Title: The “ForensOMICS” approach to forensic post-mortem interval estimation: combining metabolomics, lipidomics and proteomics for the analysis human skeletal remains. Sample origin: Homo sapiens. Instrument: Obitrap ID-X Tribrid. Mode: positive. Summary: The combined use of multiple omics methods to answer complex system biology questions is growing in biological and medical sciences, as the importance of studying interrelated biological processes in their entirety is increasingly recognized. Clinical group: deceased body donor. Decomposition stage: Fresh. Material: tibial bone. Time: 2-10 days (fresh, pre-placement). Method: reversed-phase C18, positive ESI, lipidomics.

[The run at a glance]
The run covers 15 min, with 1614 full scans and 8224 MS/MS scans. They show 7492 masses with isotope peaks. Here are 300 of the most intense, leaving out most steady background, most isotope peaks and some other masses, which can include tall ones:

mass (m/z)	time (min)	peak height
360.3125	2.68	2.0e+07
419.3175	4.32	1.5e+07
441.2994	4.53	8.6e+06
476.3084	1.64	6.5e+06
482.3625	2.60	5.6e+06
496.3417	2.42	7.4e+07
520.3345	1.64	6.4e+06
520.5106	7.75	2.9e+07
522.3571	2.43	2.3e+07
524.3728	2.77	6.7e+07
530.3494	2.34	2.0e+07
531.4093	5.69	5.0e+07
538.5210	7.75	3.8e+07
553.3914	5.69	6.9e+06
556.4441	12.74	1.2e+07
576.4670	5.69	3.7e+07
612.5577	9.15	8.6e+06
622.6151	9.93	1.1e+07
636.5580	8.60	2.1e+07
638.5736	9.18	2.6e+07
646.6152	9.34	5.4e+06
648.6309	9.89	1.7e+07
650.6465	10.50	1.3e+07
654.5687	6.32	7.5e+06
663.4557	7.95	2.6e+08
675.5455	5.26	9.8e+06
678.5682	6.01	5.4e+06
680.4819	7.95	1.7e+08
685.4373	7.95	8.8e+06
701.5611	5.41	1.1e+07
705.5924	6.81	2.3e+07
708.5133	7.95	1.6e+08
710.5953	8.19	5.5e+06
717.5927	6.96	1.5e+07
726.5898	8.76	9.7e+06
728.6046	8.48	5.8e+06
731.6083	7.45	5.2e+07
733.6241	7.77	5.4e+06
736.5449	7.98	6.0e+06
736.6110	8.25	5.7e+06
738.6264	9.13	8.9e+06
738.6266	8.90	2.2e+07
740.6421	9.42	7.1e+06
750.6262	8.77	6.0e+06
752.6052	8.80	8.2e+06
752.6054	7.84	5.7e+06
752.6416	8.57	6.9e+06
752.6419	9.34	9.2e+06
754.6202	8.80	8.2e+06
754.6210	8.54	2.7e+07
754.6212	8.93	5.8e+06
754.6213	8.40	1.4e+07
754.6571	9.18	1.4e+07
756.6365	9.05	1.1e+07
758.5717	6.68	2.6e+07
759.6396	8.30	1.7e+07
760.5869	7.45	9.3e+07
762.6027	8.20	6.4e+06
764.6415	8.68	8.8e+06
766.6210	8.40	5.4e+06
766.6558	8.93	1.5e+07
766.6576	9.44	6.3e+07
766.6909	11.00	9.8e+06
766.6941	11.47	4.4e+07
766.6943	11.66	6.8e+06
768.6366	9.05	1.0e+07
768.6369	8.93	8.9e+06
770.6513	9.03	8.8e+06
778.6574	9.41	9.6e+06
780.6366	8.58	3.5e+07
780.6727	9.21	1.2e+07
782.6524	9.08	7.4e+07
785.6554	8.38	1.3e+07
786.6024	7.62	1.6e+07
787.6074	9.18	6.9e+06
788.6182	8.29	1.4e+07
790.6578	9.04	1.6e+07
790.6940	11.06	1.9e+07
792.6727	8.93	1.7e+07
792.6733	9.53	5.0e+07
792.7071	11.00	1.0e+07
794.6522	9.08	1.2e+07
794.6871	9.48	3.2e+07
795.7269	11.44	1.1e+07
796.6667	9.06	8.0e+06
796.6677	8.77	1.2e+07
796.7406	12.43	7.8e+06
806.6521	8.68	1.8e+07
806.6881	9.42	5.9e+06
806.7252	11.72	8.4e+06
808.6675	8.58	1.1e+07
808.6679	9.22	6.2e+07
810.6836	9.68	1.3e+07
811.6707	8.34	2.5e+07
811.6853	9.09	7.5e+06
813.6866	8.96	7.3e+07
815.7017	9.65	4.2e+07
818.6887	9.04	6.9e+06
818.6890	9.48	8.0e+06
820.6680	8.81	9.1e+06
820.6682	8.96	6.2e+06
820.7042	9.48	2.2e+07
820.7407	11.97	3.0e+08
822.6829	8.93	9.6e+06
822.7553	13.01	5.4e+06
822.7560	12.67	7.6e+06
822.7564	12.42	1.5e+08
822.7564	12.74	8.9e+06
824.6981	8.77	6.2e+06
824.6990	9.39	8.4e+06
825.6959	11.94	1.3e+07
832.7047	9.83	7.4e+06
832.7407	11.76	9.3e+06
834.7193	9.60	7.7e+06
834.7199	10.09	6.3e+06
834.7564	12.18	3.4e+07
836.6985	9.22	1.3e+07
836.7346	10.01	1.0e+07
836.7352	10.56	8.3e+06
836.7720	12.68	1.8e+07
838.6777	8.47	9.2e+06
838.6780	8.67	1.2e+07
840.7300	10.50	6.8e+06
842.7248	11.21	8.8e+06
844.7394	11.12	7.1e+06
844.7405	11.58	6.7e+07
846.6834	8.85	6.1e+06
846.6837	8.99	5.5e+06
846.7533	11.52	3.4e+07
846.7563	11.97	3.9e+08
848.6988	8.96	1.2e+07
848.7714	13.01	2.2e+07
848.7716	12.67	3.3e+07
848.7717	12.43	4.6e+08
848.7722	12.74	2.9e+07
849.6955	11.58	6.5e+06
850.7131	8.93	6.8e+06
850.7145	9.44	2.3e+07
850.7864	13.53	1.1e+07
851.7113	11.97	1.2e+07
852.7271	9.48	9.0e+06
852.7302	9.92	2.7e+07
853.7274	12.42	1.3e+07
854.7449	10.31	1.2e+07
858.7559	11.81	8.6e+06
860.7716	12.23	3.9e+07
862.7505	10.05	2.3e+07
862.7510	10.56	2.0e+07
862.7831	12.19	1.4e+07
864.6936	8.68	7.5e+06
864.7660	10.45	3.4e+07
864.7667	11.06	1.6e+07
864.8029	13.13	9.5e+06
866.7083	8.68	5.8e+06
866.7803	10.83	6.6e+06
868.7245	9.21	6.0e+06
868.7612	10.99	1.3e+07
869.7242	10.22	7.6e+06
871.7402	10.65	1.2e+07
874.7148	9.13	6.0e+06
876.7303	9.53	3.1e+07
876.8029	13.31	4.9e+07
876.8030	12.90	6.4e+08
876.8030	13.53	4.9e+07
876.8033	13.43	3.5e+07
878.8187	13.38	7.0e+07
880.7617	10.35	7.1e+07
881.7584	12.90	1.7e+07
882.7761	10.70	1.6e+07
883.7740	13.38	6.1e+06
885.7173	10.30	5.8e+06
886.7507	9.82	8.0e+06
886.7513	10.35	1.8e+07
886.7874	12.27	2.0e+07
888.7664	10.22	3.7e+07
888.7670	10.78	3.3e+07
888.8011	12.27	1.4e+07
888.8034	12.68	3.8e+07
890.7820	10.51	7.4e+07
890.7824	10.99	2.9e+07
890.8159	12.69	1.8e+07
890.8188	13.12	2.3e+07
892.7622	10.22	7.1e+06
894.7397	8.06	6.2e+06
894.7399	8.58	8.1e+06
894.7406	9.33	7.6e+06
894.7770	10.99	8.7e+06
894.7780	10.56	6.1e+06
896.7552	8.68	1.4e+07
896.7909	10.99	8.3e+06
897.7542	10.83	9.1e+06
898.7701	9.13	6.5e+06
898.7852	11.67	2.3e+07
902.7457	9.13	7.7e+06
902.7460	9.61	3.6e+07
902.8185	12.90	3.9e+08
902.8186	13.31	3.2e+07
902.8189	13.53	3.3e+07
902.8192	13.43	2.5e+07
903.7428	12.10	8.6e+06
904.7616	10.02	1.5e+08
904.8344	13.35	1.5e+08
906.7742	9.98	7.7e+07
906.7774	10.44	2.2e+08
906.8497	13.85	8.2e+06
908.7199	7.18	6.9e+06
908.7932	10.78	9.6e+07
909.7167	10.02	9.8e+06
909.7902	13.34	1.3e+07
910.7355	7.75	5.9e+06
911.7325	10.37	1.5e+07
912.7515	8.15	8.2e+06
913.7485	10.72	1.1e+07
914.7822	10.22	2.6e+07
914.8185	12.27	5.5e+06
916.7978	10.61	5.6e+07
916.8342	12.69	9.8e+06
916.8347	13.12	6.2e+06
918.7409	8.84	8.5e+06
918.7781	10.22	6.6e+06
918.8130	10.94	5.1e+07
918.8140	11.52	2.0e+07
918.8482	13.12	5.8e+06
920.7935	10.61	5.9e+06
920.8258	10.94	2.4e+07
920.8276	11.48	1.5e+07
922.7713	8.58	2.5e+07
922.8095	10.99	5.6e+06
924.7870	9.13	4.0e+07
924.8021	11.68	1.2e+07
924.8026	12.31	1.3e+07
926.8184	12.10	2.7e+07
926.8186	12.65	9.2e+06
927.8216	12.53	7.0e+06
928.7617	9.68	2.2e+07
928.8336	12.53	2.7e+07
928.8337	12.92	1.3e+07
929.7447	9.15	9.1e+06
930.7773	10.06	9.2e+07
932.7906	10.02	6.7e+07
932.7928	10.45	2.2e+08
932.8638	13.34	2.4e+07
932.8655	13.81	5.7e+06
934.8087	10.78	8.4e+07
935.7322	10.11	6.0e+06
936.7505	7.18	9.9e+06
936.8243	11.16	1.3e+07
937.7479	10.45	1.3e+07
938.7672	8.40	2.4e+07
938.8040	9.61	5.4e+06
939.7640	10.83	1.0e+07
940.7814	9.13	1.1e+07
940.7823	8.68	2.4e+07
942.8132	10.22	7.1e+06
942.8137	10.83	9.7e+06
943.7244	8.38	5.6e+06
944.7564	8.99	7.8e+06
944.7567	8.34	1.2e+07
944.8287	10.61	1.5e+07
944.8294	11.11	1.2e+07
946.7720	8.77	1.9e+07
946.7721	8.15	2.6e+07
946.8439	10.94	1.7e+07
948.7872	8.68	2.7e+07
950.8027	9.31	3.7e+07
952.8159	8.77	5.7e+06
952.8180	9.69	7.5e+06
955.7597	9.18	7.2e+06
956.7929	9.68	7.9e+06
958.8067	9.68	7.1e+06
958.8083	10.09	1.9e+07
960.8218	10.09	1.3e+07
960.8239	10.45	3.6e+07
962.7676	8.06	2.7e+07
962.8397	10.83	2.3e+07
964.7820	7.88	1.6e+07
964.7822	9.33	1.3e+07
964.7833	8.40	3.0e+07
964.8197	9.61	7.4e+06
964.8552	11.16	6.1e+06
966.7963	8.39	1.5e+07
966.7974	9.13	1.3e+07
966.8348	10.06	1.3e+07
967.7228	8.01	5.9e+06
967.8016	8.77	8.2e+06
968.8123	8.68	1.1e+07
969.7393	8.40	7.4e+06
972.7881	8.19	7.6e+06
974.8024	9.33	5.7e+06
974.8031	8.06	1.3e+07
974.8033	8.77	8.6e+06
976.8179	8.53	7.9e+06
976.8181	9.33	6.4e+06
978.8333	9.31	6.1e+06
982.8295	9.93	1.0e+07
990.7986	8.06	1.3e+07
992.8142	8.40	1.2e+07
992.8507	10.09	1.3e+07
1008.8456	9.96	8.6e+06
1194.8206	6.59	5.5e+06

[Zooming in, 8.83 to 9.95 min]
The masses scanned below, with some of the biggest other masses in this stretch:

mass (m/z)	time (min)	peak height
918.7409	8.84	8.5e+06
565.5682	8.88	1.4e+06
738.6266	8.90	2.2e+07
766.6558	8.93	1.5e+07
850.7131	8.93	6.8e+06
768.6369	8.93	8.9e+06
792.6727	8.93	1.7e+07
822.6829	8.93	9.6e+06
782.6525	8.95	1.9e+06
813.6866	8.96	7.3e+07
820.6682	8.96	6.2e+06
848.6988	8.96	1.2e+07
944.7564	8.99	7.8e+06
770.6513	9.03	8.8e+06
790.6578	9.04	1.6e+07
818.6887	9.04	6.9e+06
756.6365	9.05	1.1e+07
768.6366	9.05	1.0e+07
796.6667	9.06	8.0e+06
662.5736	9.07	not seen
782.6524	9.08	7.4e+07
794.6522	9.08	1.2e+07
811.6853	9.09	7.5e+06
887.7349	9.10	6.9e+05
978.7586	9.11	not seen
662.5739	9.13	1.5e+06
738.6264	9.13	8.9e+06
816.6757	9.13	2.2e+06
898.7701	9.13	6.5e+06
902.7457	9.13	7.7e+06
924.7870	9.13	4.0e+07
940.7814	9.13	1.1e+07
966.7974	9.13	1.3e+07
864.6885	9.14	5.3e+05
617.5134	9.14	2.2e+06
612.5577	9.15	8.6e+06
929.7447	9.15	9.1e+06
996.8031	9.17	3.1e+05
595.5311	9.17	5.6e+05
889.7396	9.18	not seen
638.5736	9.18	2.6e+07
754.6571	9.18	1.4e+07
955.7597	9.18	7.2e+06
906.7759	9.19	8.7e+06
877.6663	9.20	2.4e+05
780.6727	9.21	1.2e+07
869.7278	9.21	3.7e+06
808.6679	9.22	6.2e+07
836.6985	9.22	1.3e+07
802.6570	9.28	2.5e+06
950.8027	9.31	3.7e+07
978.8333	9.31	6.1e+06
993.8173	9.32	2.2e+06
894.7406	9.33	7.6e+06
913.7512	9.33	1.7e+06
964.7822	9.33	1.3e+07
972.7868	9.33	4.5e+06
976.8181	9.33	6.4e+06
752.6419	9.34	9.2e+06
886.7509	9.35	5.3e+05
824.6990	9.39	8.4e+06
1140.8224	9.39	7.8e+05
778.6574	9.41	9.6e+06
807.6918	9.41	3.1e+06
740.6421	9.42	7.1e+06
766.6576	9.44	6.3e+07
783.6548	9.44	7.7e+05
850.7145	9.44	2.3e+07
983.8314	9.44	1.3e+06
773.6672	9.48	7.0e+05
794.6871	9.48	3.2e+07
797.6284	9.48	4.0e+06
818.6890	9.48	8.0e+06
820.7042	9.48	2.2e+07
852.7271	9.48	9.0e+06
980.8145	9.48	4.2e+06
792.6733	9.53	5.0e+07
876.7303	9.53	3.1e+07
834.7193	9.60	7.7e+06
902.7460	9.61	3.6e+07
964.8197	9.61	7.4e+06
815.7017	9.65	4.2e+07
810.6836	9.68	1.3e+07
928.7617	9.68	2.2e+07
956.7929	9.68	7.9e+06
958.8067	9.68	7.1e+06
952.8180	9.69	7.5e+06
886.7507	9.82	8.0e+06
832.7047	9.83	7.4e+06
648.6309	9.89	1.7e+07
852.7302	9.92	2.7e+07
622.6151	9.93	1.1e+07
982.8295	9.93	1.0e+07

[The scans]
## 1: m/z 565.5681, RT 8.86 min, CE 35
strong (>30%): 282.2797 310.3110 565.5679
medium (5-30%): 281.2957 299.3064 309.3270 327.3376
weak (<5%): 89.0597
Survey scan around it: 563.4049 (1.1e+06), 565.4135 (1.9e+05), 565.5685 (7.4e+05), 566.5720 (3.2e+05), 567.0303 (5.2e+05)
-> Ion formula C36H73N2O2+; adduct and structure open. Confidence 1.00.
Annotated peaks: 565.5679 = C36H73N2O2+ (precursor); 327.3376 = C20H43N2O+; 310.3110 = C20H40NO+; 309.3270 = C20H41N2+; 299.3064 = C18H39N2O+; 282.2797 = C18H36NO+; 281.2957 = C18H37N2+

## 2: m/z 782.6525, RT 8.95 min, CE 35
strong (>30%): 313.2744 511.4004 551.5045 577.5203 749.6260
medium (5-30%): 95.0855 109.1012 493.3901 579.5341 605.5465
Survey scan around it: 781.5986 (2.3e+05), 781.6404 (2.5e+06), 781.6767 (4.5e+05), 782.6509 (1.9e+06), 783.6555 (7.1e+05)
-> Tentative composition C46H88NO8+.
Annotated peaks: 579.5341 = C37H71O4+; 577.5203 = C37H69O4+; 551.5045 = C35H67O4+; 511.4004 = C30H55O6+; 493.3901 = C30H53O5+; 313.2744 = C19H37O3+; 109.1012 = C8H13+; 95.0855 = C7H11+

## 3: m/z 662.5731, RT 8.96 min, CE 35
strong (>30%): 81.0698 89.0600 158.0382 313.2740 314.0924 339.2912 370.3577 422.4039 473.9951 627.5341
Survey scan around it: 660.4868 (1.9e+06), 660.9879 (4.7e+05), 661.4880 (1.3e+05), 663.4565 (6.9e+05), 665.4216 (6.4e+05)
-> Ion formula C41H76NO5+; adduct and structure open.

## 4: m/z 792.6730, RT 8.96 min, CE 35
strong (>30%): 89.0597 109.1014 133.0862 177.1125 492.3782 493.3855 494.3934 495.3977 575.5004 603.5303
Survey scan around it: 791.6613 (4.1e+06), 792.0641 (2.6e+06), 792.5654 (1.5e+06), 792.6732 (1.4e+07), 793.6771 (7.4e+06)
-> Tentative composition C48H90NO7+. This ion alone may not settle the call.

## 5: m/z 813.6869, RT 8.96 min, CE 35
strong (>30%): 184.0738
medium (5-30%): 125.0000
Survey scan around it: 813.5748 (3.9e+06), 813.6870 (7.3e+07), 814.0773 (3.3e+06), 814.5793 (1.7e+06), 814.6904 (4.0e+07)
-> [M+H]+ of SM 42:2;O2, C47H93N2O6P. Confidence 0.91.
Annotated peaks: 184.0738 = C5H15NO4P+; 125.0000 = C2H6O4P+

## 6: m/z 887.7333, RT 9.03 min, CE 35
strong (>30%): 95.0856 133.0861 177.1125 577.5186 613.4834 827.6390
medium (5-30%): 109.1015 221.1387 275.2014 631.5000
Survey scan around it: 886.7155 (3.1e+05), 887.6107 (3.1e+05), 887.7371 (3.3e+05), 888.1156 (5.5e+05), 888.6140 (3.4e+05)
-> Tentative composition C55H99O8+. This ion alone may not settle the call. Confidence 0.62. The spectrum may be mixed.
Annotated peaks: 613.4834 = C39H65O5+; 577.5186 = C37H69O4+; 275.2014 = C18H27O2+; 109.1015 = C8H13+; 95.0856 = C7H11+

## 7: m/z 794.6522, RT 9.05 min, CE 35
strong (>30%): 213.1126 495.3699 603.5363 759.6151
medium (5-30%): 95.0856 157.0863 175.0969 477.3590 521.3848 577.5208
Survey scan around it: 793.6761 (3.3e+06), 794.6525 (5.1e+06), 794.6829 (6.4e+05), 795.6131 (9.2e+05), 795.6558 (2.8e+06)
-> C47H88NO8+; most likely C47H84O8 as [M+NH4]+. No structure assigned. Confidence 0.99.
Annotated peaks: 759.6151 = C47H83O7+ loss of H2O + NH3; 603.5363 = C39H71O4+; 577.5208 = C37H69O4+; 521.3848 = C31H53O6+; 495.3699 = C29H51O6+; 477.3590 = C29H49O5+; 213.1126 = C11H17O4+; 175.0969 = C8H15O4+; 157.0863 = C8H13O3+; 95.0856 = C7H11+

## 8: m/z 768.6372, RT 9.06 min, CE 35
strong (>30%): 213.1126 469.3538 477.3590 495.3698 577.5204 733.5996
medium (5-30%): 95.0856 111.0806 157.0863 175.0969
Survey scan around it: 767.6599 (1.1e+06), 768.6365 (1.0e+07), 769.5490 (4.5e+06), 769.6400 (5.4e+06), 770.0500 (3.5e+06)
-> Tentative composition C45H86NO8+.
Annotated peaks: 733.5996 = C45H81O7+ loss of H2O + NH3; 577.5204 = C37H69O4+; 495.3698 = C29H51O6+; 469.3538 = C27H49O6+; 213.1126 = C11H17O4+; 175.0969 = C8H15O4+; 157.0863 = C8H13O3+; 111.0806 = C7H11O+; 95.0856 = C7H11+

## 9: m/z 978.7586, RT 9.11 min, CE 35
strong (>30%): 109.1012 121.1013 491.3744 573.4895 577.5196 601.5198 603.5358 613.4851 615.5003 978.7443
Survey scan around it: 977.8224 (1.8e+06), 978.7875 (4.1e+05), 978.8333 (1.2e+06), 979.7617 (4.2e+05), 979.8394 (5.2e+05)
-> By mass alone: 121.1013 C9H13+, 109.1012 C8H13+.

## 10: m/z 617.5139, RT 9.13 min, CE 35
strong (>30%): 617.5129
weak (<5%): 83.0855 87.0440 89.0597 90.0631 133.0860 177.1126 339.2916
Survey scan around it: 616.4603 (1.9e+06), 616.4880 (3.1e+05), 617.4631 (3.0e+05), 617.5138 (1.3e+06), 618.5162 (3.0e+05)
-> Tentative composition C37H70NaO5+.
Annotated peaks: 617.5129 = C37H70NaO5+ (precursor); 87.0440 = C4H7O2+; 83.0855 = C6H11+

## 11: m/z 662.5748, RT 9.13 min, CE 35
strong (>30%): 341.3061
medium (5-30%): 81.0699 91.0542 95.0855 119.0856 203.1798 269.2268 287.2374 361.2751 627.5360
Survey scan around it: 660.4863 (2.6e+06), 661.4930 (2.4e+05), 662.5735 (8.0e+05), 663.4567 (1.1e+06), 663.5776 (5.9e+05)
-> Lipid: DG 18:0_20:4 (C41H72O5, [M+NH4]+). Double-bond positions are not determined.
Annotated peaks: 627.5360 = C41H71O4+ loss of H2O + NH3; 361.2751 = C23H37O3+; 341.3061 = C21H41O3+; 287.2374 = C20H31O+; 269.2268 = C20H29+; 203.1798 = C15H23+; 119.0856 = C9H11+; 95.0855 = C7H11+; 91.0542 = C7H7+; 81.0699 = C6H9+

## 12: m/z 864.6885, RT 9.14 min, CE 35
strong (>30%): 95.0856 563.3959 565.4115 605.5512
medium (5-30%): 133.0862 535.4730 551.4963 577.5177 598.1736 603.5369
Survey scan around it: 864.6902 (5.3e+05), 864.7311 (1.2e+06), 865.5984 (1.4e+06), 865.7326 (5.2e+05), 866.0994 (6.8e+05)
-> By mass alone: 95.0856 C7H11+. The spectrum may be mixed.

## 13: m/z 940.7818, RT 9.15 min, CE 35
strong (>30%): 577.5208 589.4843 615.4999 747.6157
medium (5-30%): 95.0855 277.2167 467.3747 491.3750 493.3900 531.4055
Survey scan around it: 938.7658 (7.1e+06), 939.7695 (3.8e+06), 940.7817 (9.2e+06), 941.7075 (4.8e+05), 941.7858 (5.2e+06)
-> Tentative composition C55H106NO10+. This ion alone may not settle the call. Confidence 0.75.
Annotated peaks: 577.5208 = C37H69O4+; 493.3900 = C30H53O5+; 491.3750 = C30H51O5+; 467.3747 = C28H51O5+; 277.2167 = C18H29O2+; 95.0855 = C7H11+

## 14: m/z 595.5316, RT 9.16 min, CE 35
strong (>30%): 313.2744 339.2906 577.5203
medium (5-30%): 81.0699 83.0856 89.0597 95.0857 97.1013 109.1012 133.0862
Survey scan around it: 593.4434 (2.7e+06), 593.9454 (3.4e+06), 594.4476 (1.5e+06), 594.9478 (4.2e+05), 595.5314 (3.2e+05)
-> C37H71O5+; most likely C37H70O5 as [M+H]+. No structure assigned. Confidence 0.99.
Annotated peaks: 577.5203 = C37H69O4+ loss of H2O; 339.2906 = C21H39O3+; 313.2744 = C19H37O3+; 109.1012 = C8H13+; 97.1013 = C7H13+; 95.0857 = C7H11+; 83.0856 = C6H11+; 81.0699 = C6H9+

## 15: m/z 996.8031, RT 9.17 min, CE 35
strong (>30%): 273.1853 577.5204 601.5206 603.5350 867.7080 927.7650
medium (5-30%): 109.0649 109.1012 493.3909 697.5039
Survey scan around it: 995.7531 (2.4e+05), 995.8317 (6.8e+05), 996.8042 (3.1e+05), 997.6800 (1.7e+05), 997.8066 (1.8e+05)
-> By mass alone: 109.1012 C8H13+, 109.0649 C7H9O+.

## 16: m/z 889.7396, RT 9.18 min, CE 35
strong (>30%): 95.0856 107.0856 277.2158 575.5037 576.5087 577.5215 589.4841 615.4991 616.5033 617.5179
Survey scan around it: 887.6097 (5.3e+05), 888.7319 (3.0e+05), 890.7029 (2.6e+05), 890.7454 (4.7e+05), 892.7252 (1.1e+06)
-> By mass alone: 107.0856 C8H11+, 95.0856 C7H11+.

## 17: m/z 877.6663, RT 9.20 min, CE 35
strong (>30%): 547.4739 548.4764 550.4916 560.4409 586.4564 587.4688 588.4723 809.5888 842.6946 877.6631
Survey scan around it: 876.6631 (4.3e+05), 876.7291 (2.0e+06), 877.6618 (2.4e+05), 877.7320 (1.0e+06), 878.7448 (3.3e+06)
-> No confident match or formula. The spectrum may be mixed.

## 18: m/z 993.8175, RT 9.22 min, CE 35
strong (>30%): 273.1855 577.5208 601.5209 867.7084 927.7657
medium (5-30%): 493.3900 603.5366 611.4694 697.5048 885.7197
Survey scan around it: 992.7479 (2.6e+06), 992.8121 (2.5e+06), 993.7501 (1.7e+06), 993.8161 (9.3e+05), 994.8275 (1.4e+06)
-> No confident match or formula. The spectrum may be mixed.

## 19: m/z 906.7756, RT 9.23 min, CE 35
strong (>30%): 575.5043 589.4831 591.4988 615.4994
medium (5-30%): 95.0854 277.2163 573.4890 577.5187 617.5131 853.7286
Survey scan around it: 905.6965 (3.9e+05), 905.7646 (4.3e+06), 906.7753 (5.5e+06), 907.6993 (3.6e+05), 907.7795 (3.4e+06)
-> Tentative composition C55H104NO8+. Confidence 0.89.
Annotated peaks: 853.7286 = C55H97O6+ loss of 2 H2O + NH3; 617.5131 = C39H69O5+; 591.4988 = C37H67O5+; 589.4831 = C37H65O5+; 577.5187 = C37H69O4+; 575.5043 = C37H67O4+; 573.4890 = C37H65O4+; 277.2163 = C18H29O2+; 95.0854 = C7H11+

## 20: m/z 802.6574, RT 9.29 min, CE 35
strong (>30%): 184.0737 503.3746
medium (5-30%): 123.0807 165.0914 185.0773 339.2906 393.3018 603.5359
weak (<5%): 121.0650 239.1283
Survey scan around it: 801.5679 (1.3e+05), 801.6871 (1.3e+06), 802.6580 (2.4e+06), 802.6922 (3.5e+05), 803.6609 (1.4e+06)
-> By mass alone: 165.0914 C10H13O2+, 123.0807 C8H11O+.

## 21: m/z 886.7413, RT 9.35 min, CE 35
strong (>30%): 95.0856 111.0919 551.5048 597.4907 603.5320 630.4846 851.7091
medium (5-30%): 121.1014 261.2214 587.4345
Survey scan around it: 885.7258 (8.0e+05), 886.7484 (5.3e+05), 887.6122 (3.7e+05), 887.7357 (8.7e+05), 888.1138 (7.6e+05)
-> By mass alone: 121.1014 C9H13+, 111.0919 C6H11N2+, 95.0856 C7H11+.

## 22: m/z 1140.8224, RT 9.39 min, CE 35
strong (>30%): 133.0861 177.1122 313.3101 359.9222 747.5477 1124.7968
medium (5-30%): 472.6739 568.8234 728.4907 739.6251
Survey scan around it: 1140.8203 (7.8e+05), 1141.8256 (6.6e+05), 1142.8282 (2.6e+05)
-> [M+NH4]+ of C56H114O21; a weak lead is Polyethylene glycol cetyl ether, CCCCCCCCCCCCCCCCOCCOCCOCCOCCOCCOCCOCCOCCOCCOCCOCCOCCOCCOCCOCCOCCOCCOCCOCCOCCO or something close to it.

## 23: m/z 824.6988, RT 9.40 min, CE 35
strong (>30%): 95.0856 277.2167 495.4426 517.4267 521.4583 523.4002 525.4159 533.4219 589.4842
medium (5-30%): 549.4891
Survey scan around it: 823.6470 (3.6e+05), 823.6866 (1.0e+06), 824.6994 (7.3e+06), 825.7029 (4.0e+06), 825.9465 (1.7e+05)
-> Tentative composition C49H94NO8+.
Annotated peaks: 549.4891 = C35H65O4+; 525.4159 = C31H57O6+; 523.4002 = C31H55O6+; 521.4583 = C33H61O4+; 495.4426 = C31H59O4+; 277.2167 = C18H29O2+; 95.0856 = C7H11+

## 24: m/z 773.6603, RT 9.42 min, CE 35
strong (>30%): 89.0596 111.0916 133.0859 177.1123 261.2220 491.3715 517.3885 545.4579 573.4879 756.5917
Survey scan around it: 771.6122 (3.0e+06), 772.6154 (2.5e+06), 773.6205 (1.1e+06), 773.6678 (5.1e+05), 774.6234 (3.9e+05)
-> By mass alone: 111.0916 C6H11N2+, 89.0596 C4H9O2+. Commonly read as 89.0596 (polyethylene glycol unit), though other structures fit. The spectrum may be mixed.

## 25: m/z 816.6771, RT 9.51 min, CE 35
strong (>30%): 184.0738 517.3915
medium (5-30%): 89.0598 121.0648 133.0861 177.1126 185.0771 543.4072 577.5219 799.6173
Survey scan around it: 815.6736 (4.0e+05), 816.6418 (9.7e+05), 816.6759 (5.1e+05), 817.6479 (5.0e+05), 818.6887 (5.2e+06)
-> By mass alone: 121.0648 C8H9O+, 89.0598 C4H9O2+. Commonly read as 89.0598 (polyethylene glycol unit), though other structures fit. The spectrum may be mixed.

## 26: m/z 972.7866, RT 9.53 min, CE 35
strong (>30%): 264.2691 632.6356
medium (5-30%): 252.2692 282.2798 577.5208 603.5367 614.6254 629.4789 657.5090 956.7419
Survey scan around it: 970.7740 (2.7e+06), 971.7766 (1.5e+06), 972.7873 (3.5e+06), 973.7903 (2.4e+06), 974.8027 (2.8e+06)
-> Tentative composition C57H107NNaO9+. This ion alone may not settle the call. Confidence 0.82.
Annotated peaks: 657.5090 = C39H70NaO6+; 632.6356 = C42H82NO2+; 614.6254 = C42H80NO+; 603.5367 = C39H71O4+; 577.5208 = C37H69O4+; 282.2798 = C18H36NO+; 264.2691 = C18H34N+; 252.2692 = C17H34N+

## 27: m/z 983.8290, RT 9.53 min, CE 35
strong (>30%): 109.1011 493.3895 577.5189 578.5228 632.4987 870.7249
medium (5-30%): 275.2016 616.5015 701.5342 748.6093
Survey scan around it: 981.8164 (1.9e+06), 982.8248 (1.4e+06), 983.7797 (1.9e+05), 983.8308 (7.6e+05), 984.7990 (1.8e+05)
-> By mass alone: 109.1011 C8H13+.

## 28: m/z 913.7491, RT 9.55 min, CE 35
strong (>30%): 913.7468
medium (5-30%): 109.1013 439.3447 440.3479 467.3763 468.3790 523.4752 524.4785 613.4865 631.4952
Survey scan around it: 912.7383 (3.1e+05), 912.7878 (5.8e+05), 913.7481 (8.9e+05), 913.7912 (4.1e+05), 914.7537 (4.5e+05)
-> By mass alone: 109.1013 C8H13+.

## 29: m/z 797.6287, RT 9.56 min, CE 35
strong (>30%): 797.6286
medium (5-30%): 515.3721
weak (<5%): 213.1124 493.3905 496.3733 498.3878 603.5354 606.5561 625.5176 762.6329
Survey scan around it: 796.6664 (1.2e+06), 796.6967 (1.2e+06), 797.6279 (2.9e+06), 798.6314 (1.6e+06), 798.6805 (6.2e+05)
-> Tentative composition C48H86NaO7+.
Annotated peaks: 797.6286 = C48H86NaO7+ (precursor); 493.3905 = C30H53O5+; 213.1124 = C11H17O4+

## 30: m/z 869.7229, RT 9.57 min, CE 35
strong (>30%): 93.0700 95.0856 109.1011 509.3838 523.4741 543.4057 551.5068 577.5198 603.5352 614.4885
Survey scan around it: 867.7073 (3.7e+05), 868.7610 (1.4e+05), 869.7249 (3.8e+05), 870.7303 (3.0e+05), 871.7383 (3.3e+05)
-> By mass alone: 109.1011 C8H13+, 95.0856 C7H11+, 93.0700 C7H9+.

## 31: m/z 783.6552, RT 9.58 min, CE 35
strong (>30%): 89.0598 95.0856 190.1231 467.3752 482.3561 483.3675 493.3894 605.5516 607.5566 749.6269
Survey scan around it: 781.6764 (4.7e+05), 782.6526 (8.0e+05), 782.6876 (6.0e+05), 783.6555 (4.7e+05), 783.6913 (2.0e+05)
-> By mass alone: 95.0856 C7H11+, 89.0598 C4H9O2+. Commonly read as 89.0598 (polyethylene glycol unit), though other structures fit.

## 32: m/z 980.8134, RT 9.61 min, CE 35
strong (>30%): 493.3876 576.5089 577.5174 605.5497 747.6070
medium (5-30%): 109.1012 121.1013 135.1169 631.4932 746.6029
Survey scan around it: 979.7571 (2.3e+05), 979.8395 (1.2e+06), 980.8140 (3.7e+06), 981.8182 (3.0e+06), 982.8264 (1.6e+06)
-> By mass alone: 135.1169 C10H15+, 121.1013 C9H13+, 109.1012 C8H13+.

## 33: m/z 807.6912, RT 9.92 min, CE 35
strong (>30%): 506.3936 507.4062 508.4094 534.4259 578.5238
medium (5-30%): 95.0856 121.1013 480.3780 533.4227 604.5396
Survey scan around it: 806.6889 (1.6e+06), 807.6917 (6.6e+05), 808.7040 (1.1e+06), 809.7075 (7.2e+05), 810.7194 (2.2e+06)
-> By mass alone: 121.1013 C9H13+, 95.0856 C7H11+.

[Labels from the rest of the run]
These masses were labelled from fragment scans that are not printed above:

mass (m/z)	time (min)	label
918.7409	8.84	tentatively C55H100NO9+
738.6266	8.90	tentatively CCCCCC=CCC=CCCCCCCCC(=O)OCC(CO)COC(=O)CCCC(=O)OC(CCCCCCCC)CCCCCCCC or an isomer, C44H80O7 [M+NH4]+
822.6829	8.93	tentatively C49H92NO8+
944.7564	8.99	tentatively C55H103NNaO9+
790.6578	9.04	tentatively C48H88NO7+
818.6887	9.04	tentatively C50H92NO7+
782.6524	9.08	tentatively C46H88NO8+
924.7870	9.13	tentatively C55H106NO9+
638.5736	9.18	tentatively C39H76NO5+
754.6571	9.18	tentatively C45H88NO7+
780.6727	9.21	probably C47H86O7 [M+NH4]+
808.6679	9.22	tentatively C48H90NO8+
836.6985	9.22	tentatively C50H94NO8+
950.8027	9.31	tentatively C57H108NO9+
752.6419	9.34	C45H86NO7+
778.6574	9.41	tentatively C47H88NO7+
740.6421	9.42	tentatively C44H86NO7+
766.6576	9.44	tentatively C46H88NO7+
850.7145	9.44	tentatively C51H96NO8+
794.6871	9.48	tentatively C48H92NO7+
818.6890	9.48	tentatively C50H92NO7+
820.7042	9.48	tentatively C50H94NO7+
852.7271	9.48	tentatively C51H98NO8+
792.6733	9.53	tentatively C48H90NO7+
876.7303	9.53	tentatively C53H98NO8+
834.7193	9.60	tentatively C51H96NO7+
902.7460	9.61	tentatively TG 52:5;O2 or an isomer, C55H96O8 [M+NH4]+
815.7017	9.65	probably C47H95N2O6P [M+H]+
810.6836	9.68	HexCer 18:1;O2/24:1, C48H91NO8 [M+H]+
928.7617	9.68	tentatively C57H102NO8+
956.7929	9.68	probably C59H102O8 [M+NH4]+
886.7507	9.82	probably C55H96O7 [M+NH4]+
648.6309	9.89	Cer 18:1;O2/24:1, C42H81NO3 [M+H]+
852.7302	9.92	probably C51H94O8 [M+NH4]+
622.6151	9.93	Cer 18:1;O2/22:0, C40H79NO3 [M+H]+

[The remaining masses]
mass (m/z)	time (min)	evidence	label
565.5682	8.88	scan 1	C36H73N2O2+
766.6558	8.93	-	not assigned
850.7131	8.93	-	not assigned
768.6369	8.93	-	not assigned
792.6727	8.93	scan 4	tentatively C48H90NO7+
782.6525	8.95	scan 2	tentatively C46H88NO8+
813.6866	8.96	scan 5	SM 42:2;O2, C47H93N2O6P [M+H]+
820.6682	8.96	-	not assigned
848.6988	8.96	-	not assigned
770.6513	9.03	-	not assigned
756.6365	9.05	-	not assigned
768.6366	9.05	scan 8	tentatively C45H86NO8+
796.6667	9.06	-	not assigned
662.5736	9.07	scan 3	probably C41H76NO5+ (not in the survey scan, so doubtful)
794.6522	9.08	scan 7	probably C47H84O8 [M+NH4]+
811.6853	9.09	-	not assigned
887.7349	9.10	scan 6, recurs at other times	tentatively C55H99O8+ (the spectrum may be mixed) (perhaps background, or a peak's tail)
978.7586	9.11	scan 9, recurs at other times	not assigned (perhaps background, or a peak's tail)
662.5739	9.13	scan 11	DG 18:0_20:4, C41H72O5 [M+NH4]+
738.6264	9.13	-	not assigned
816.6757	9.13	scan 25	not assigned
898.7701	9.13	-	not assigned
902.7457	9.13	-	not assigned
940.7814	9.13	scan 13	tentatively C55H106NO10+
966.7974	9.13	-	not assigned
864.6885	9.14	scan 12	not assigned
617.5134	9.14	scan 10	tentatively C37H70NaO5+
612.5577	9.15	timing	probably [M+NH4]+ of the molecule that gives 595.5311 (C37H70O5)
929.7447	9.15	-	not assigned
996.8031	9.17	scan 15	not assigned
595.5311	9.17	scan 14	probably C37H70O5 [M+H]+
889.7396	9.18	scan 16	not assigned
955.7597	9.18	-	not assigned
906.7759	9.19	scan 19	tentatively C55H104NO8+
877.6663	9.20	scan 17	not assigned
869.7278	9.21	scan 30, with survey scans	probably an isotope peak of 868.7245
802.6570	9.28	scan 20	not assigned
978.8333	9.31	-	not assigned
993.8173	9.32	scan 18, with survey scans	probably an isotope peak of 992.8127
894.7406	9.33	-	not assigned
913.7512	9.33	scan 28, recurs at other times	not assigned (perhaps background, or a peak's tail)
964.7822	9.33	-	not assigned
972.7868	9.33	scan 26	tentatively C57H107NNaO9+
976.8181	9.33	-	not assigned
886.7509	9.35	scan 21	not assigned
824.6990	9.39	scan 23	tentatively C49H94NO8+
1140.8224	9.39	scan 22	tentatively Polyethylene glycol cetyl ether or an isomer, C56H114O21 [M+NH4]+, usually a lab contaminant
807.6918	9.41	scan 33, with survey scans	probably an isotope peak of 806.6881
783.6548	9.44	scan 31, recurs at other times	not assigned (perhaps background, or a peak's tail)
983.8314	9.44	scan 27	not assigned
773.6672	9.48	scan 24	not assigned
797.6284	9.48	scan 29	tentatively C48H86NaO7+
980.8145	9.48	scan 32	not assigned
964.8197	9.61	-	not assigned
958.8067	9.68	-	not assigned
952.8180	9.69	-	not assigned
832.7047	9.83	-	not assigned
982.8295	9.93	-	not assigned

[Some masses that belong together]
- At 9.17 min, 2 masses probably come from one molecule, C37H70O5: 595.5311 [M+H]+ and 612.5577 [M+NH4]+.